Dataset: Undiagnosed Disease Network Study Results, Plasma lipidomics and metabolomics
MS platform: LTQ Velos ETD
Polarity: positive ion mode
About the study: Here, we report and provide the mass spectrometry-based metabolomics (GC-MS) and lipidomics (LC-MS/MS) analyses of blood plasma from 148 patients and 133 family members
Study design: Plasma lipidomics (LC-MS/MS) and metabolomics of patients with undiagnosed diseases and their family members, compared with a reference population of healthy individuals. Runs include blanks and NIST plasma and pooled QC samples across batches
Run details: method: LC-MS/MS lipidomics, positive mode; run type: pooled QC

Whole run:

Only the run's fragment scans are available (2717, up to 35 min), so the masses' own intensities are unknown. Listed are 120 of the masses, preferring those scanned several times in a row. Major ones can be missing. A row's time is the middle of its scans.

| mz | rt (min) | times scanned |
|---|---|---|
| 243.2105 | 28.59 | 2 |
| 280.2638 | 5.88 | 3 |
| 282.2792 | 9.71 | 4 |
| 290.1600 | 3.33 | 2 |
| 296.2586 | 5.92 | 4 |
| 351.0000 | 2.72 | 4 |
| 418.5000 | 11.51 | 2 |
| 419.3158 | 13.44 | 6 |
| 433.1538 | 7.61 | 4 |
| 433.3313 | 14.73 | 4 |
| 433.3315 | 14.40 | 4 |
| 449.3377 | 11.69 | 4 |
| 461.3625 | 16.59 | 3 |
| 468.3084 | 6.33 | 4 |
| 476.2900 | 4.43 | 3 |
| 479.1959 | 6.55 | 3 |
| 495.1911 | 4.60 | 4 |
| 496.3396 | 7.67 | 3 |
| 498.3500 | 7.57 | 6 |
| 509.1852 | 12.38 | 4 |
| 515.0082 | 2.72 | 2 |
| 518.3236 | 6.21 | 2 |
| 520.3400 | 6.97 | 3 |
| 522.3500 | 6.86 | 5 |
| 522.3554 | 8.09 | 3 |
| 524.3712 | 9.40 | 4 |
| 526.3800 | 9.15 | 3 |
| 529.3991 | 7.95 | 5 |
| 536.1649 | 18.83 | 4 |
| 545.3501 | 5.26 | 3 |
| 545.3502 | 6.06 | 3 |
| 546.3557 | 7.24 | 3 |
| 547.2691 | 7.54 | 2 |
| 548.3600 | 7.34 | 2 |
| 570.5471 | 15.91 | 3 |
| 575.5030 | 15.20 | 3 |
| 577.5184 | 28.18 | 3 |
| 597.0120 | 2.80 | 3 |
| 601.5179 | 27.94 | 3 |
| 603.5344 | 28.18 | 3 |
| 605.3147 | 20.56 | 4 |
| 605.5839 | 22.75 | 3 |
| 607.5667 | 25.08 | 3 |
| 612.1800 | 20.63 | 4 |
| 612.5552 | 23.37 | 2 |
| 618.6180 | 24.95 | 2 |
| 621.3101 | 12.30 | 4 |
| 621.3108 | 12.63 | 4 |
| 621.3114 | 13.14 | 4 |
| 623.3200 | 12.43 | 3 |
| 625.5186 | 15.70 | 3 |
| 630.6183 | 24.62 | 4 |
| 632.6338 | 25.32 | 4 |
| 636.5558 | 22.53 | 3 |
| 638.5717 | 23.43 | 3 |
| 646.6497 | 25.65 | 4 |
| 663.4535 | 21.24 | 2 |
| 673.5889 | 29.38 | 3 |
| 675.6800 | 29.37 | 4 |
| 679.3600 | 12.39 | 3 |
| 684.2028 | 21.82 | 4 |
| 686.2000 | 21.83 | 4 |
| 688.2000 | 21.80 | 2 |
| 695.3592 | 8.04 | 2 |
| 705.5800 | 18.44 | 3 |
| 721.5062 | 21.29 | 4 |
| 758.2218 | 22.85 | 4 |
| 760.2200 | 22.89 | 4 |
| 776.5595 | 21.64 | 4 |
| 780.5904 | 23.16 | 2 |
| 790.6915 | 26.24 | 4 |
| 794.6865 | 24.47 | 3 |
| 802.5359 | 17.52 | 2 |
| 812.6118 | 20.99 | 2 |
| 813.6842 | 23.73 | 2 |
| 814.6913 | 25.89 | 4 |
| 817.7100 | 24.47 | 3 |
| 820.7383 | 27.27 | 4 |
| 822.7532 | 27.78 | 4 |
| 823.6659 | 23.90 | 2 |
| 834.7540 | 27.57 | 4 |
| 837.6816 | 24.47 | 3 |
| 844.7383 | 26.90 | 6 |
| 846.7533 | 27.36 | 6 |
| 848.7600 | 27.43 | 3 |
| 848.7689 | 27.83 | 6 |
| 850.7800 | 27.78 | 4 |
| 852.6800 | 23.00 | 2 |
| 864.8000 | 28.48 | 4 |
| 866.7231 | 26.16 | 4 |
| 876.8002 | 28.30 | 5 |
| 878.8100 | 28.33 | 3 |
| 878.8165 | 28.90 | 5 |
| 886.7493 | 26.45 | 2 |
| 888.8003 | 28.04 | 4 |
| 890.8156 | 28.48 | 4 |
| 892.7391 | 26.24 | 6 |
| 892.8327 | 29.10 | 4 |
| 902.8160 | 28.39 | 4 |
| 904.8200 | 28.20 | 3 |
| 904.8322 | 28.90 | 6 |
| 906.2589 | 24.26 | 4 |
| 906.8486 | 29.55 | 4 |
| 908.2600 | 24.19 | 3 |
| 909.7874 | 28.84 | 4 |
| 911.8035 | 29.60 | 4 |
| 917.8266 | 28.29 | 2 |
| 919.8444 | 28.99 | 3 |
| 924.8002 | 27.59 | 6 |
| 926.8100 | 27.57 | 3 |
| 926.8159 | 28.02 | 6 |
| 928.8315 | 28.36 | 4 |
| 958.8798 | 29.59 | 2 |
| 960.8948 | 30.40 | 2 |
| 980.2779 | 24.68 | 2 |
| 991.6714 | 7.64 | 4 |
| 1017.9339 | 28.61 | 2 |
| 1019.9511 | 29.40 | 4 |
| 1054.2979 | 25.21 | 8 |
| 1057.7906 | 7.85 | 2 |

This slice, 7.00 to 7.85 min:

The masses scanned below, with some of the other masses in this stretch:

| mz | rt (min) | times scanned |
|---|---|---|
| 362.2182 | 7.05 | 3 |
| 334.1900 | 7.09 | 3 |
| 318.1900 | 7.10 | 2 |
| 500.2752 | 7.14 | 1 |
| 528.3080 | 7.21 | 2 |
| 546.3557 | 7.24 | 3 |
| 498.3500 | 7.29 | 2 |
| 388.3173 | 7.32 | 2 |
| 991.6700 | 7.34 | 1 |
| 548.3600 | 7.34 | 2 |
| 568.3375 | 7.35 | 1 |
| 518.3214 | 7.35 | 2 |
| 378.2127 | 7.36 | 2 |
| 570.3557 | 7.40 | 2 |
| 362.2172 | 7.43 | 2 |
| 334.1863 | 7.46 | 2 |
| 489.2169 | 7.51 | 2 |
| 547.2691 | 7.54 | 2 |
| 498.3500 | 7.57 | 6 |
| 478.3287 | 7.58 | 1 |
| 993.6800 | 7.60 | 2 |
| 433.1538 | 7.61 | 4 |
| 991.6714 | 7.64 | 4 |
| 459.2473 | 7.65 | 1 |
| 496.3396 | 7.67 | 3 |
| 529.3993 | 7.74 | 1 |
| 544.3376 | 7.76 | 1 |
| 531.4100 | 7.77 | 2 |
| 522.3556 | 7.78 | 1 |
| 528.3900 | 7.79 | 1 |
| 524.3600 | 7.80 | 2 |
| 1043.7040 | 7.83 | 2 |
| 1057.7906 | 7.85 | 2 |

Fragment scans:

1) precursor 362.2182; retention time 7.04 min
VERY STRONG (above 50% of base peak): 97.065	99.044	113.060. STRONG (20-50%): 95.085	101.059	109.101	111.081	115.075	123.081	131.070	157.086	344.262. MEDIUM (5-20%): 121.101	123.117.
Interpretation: Ion C17H32NO7+, likely [M+NH4]+ of C17H28O7; structure open.
Assigned peaks:
m/z 95.085 C7H11+
m/z 97.065 C6H9O+
m/z 99.044 C5H7O2+
m/z 101.059 C5H9O2+
m/z 109.101 C8H13+
m/z 111.081 C7H11O+
m/z 113.060 C6H9O2+
m/z 115.075 C6H11O2+
m/z 121.101 C9H13+
m/z 123.081 C8H11O+
m/z 123.117 C9H15+
m/z 131.070 C6H11O3+
m/z 157.086 C8H13O3+

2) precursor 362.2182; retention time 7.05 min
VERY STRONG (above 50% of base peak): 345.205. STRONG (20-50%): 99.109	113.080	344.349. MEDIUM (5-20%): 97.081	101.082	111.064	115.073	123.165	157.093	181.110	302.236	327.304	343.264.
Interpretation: Composition C17H32NO7+; not identified further. This scan alone may not settle the call.

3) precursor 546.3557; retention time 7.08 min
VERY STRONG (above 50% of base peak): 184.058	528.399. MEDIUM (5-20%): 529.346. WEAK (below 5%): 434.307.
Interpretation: Ion formula probably C28H53NO7P+. This scan alone may not settle the call. Some main peaks are unassigned, so the spectrum may be mixed.

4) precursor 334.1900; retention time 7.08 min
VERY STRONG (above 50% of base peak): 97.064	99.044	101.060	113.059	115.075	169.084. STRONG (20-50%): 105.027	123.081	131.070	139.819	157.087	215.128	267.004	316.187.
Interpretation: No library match. Formula: undetermined. Small ions: 131.070 C6H11O3+, 123.081 C8H11O+, 115.075 C6H11O2+, 101.060 C5H9O2+, 99.044 C5H7O2+.

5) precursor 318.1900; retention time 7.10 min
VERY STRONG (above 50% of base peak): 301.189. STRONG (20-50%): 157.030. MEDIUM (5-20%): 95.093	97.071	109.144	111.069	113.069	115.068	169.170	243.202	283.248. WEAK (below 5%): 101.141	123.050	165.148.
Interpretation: Composition C15H28NO6+; not identified further. This scan alone may not settle the call.

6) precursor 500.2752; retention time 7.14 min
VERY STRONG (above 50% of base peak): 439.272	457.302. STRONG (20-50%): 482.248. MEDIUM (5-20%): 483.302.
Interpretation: Ion formula probably C23H44NNaO7P+. This scan alone may not settle the call.

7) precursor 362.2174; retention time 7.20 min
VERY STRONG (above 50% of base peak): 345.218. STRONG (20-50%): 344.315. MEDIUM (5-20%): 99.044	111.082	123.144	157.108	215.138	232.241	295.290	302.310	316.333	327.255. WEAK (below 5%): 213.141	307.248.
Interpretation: Composition C17H32NO7+; not identified further. This scan alone may not settle the call.

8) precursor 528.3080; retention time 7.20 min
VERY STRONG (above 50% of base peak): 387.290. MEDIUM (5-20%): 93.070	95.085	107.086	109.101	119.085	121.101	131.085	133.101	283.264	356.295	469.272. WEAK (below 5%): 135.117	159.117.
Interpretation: Fragments are those of a lysophosphatidylethanolamine. Mass fits LPE 22:5, C27H46NO7P, as [M+H]+.
Assigned peaks:
m/z 93.070 C7H9+
m/z 95.085 C7H11+
m/z 107.086 C8H11+
m/z 109.101 C8H13+
m/z 119.085 C9H11+
m/z 121.101 C9H13+
m/z 131.085 C10H11+
m/z 133.101 C10H13+
m/z 135.117 C10H15+
m/z 159.117 C12H15+
m/z 283.264 C18H35O2+
m/z 356.295 C24H38NO+
m/z 387.290 C25H39O3+
m/z 469.272 C25H42O6P+

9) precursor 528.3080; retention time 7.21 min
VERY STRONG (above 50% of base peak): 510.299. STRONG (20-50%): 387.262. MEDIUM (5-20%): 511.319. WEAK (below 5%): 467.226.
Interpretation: Probably LPE 22:5, C27H46NO7P, as [M+H]+. This scan alone may not settle the call.
Assigned peaks:
m/z 510.299 C27H45NO6P+

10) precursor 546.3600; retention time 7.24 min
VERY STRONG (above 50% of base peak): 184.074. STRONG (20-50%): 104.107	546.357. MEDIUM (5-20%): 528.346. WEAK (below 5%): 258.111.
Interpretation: Ion C26H53NNaO9+; neutral C26H53NO9, RDBE 1; structure open.
Assigned peaks:
m/z 104.107 C5H14NO+
m/z 546.357 precursor

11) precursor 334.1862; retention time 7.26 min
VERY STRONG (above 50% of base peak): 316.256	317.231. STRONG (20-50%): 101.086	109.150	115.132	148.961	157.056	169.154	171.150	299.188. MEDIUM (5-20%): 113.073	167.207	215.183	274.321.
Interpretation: Ion formula probably C15H28NO7+. This scan alone may not settle the call.

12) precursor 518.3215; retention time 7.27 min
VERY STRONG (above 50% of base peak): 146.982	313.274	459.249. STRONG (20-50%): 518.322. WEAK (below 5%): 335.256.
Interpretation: A weak lead: LPC 16:0, C24H50NO7P, [M+Na]+.
Assigned peaks:
m/z 146.982 C2H5NaO4P+
m/z 313.274 C19H37O3+
m/z 459.249 C21H41NaO7P+
m/z 518.322 precursor

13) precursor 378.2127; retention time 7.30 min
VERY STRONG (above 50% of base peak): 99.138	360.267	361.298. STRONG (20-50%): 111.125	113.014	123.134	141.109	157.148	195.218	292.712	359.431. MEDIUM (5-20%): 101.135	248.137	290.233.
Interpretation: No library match. Formula: undetermined.

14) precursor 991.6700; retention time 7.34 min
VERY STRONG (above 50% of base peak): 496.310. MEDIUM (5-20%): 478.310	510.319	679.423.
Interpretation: Ion formula probably C48H101N2O14P2+. This scan alone may not settle the call.
Assigned peaks:
m/z 510.319 C24H49NO8P+

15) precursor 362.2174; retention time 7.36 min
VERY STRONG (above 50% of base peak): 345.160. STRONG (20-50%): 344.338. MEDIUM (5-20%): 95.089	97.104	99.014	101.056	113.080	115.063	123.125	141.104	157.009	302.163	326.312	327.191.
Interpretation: Composition C17H32NO7+; not identified further. This scan alone may not settle the call.

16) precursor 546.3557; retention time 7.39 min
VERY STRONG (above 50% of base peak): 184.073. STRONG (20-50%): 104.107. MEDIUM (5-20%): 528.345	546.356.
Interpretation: LPC 20:3, C28H52NO7P, [M+H]+; lysophosphatidylcholine by its class-specific fragments.
Assigned peaks:
m/z 104.107 C5H14NO+
m/z 184.073 C5H15NO4P+
m/z 528.345 C28H51NO6P+
m/z 546.356 precursor

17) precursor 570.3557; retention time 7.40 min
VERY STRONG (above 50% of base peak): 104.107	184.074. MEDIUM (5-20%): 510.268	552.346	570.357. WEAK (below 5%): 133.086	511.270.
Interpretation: Level 3: LPC 22:5 | C30H52NO7P | [M+H]+. Double-bond position and branching are not determined.
Assigned peaks:
m/z 104.107 C5H14NO+
m/z 184.074 C5H15NO4P+
m/z 552.346 C30H51NO6P+
m/z 570.357 precursor

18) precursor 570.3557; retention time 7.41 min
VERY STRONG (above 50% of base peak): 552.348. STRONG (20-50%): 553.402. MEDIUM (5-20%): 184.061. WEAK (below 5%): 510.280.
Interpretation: Composition C30H53NO7P+; not identified further. This scan alone may not settle the call.

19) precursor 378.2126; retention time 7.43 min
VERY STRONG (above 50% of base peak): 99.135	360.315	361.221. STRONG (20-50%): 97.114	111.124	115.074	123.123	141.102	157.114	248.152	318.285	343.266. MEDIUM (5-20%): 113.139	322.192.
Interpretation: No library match. Formula: undetermined. Small ions: 141.102 C7H13N2O+.

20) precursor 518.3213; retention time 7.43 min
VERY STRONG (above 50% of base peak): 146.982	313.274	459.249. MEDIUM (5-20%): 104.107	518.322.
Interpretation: A weak lead: LPC 16:0, C24H50NO7P, [M+Na]+.
Assigned peaks:
m/z 104.107 C5H14NO+
m/z 146.982 C2H5NaO4P+
m/z 313.274 C19H37O3+
m/z 459.249 C21H41NaO7P+
m/z 518.322 precursor

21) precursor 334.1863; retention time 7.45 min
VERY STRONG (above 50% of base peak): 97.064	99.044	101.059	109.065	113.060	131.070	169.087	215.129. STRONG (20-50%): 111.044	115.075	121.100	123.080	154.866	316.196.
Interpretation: Ion C15H28NO7+, likely [M+NH4]+ of C15H24O7; structure open. This scan alone may not settle the call.
Assigned peaks:
m/z 97.064 C6H9O+
m/z 99.044 C5H7O2+
m/z 101.059 C5H9O2+
m/z 109.065 C7H9O+
m/z 111.044 C6H7O2+
m/z 113.060 C6H9O2+
m/z 115.075 C6H11O2+
m/z 121.100 C9H13+
m/z 123.080 C8H11O+
m/z 131.070 C6H11O3+
m/z 169.087 C9H13O3+
m/z 215.129 C11H19O4+

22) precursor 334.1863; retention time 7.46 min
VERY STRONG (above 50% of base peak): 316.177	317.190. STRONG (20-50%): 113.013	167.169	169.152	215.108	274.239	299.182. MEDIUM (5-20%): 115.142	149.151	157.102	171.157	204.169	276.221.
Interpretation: Ion formula probably C15H28NO7+. This scan alone may not settle the call.

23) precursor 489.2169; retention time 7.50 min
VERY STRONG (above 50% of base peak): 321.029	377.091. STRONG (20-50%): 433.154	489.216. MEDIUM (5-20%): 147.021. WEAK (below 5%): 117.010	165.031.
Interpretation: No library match. Candidate ion formulas, none certain: C23H39O7P2+ 0.14. Losses from the precursor: C4H8 to 433.154.

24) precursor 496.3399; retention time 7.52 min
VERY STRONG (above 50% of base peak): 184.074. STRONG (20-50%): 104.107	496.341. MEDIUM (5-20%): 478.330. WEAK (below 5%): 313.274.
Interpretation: Fragments are those of a lysophosphatidylcholine. Mass fits LPC 16:0, C24H50NO7P, as [M+H]+.
Assigned peaks:
m/z 104.107 C5H14NO+
m/z 184.074 C5H15NO4P+
m/z 478.330 C24H49NO6P+
m/z 496.341 precursor

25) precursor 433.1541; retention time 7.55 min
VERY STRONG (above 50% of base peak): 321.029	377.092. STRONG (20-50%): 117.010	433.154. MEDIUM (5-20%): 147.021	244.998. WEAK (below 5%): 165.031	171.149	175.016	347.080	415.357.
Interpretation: Ion formula probably C19H31O7P2+.
Possible structures for C19H30O7P2 [M+H]+ (probability):
CC(C)(C)c1ccc(OP2(=O)OCC3(COP(=O)(O)C3)CO2)c(C(C)(C)C)c1 (in silico) 16%
none of these 84%
Assigned peaks:
m/z 147.021 C5H8O3P+
m/z 244.998 C5H11O7P2+
m/z 321.029 C11H15O7P2+
m/z 347.080 C14H21O6P2+
m/z 377.092 C15H23O7P2+
m/z 433.154 precursor

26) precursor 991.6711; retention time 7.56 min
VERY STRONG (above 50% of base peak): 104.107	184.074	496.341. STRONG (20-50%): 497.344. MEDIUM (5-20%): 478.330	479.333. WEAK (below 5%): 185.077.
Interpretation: Appears at about the same time as scan 24, and the two masses fit one molecule, C24H50NO7P, as [M+H]+ there and [2M+H]+ here. So this ion is probably C48H101N2O14P2+.
Assigned peaks:
m/z 104.107 C5H14NO+
m/z 184.074 C5H15NO4P+

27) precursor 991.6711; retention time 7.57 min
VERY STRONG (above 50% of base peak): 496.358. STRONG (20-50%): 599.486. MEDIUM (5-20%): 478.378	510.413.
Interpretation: Comes out with scan 24, and the two masses fit one molecule, C24H50NO7P, as [M+H]+ there and [2M+H]+ here. That would make the ion C48H101N2O14P2+.
Assigned peaks:
m/z 496.358 C35H46NO+
m/z 599.486 C35H67O7+

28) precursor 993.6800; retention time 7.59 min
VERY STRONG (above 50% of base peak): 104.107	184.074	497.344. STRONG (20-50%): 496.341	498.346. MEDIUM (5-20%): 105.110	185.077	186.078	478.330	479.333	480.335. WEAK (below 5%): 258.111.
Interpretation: Ion formula probably C48H101N2O14P2+. What was isolated is the M+2 isotope of that ion.

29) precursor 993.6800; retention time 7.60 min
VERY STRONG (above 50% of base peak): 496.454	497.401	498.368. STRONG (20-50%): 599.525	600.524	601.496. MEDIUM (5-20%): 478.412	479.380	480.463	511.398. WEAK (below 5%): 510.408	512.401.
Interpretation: Ion formula probably C48H101N2O14P2+. What was isolated is the M+2 isotope of that ion.

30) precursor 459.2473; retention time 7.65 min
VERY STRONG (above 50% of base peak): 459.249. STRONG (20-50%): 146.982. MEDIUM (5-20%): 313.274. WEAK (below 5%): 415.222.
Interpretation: [M+Na]+ of C21H41O7P; a weak lead is C=COP(=O)(O)OCC(O)COC(=O)CCCCCCCCCCCCCCC or something close to it.
Possible structures for C21H41O7P [M+Na]+ (probability):
C=COP(=O)(O)OCC(O)COC(=O)CCCCCCCCCCCCCCC 25%
CCCCCCCCCCCCCCCC(=O)OCC(O)COP1(=O)OCCO1 (in silico) 10%
none of these 65%
Assigned peaks:
m/z 146.982 C2H5NaO4P+
m/z 313.274 C19H37O3+
m/z 415.222 C19H37NaO6P+
m/z 459.249 precursor

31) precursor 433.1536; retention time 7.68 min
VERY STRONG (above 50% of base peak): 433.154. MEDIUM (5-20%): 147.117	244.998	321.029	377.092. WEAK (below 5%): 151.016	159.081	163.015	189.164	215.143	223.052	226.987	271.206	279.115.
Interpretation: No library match. Candidate ion formulas, none certain: C24H27NaO4P+ 0.24. Losses from the precursor: C4H8 to 377.092. Small ions: 147.117 C11H15+.

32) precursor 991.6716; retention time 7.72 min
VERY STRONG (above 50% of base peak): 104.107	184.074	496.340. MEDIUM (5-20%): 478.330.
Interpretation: Comes out with scan 24, and the two masses fit one molecule, C24H50NO7P, as [M+H]+ there and [2M+H]+ here. So this ion is probably C48H101N2O14P2+.
Assigned peaks:
m/z 104.107 C5H14NO+
m/z 184.074 C5H15NO4P+

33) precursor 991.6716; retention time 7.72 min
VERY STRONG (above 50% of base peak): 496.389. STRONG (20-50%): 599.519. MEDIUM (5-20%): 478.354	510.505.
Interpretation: Elutes with scan 24, and the two masses fit one molecule, C24H50NO7P, as [M+H]+ there and [2M+H]+ here. So this ion is probably C48H101N2O14P2+.
Assigned peaks:
m/z 478.354 C28H48NO5+
m/z 510.505 C36H64N+

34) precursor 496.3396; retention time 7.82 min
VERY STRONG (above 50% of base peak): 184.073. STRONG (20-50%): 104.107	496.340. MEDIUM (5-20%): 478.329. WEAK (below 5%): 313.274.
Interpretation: [M+H]+ of LPC 16:0, C24H50NO7P (rule-based lipid annotation).
Assigned peaks:
m/z 104.107 C5H14NO+
m/z 184.073 C5H15NO4P+
m/z 478.329 C24H49NO6P+
m/z 496.340 precursor

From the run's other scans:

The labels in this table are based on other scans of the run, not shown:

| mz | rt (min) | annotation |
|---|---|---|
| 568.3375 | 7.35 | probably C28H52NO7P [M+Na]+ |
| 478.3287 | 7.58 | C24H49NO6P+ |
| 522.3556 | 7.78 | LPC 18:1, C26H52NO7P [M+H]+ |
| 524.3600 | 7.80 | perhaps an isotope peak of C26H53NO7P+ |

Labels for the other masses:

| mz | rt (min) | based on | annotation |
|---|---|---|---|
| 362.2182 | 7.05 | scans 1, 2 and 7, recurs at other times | probably C17H28O7 [M+NH4]+ (perhaps background, or a peak's tail) |
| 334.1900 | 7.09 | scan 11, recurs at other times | tentatively C15H28NO7+ (perhaps background, or a peak's tail) |
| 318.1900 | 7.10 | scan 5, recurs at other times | probably C15H28NO6+ (perhaps background, or a peak's tail) |
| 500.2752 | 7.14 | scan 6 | tentatively C23H44NNaO7P+ |
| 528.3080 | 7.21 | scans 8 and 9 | LPE 22:5, C27H46NO7P [M+H]+ |
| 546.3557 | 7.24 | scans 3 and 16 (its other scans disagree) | LPC 20:3, C28H52NO7P [M+H]+ |
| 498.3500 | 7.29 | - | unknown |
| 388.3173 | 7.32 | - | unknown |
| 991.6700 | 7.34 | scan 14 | tentatively C48H101N2O14P2+ |
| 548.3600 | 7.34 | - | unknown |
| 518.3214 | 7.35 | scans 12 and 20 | tentatively LPC 16:0, C24H50NO7P [M+Na]+ |
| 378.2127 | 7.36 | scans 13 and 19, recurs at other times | unknown (perhaps background, or a peak's tail) |
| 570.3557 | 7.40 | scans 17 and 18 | LPC 22:5, C30H52NO7P [M+H]+ |
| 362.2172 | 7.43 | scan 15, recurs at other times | probably C17H32NO7+ (perhaps background, or a peak's tail) |
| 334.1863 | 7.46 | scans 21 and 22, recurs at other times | probably C15H24O7 [M+NH4]+ (perhaps background, or a peak's tail) |
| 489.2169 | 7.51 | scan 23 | unknown |
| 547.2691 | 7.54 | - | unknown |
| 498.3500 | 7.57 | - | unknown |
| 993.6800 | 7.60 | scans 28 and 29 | perhaps an isotope peak of C48H101N2O14P2+ |
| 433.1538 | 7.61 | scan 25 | tentatively C19H31O7P2+ |
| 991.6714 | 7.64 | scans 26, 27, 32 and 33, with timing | probably [2M+H]+ of the molecule that gives 496.3396 (LPC 16:0) |
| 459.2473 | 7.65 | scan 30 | tentatively C=COP(=O)(O)OCC(O)COC(=O)CCCCCCCCCCCCCCC or an isomer, C21H41O7P [M+Na]+ |
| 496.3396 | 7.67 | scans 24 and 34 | LPC 16:0, C24H50NO7P [M+H]+ |
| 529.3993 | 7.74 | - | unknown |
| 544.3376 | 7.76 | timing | probably [M+Na]+ of the molecule that gives 522.3556 (LPC 18:1) |
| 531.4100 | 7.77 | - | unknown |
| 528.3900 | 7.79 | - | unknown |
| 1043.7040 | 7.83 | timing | probably [2M+H]+ of the molecule that gives 522.3556 (LPC 18:1) |
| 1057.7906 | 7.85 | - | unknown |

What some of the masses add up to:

- At 7.67 min, 2 masses probably come from one molecule, LPC 16:0 (C24H50NO7P): 496.3396 [M+H]+ and 991.6714 [2M+H]+.
- At 7.78 min, 3 masses probably come from one molecule, LPC 18:1 (C26H52NO7P): 522.3556 [M+H]+, 544.3376 [M+Na]+ and 1043.7040 [2M+H]+.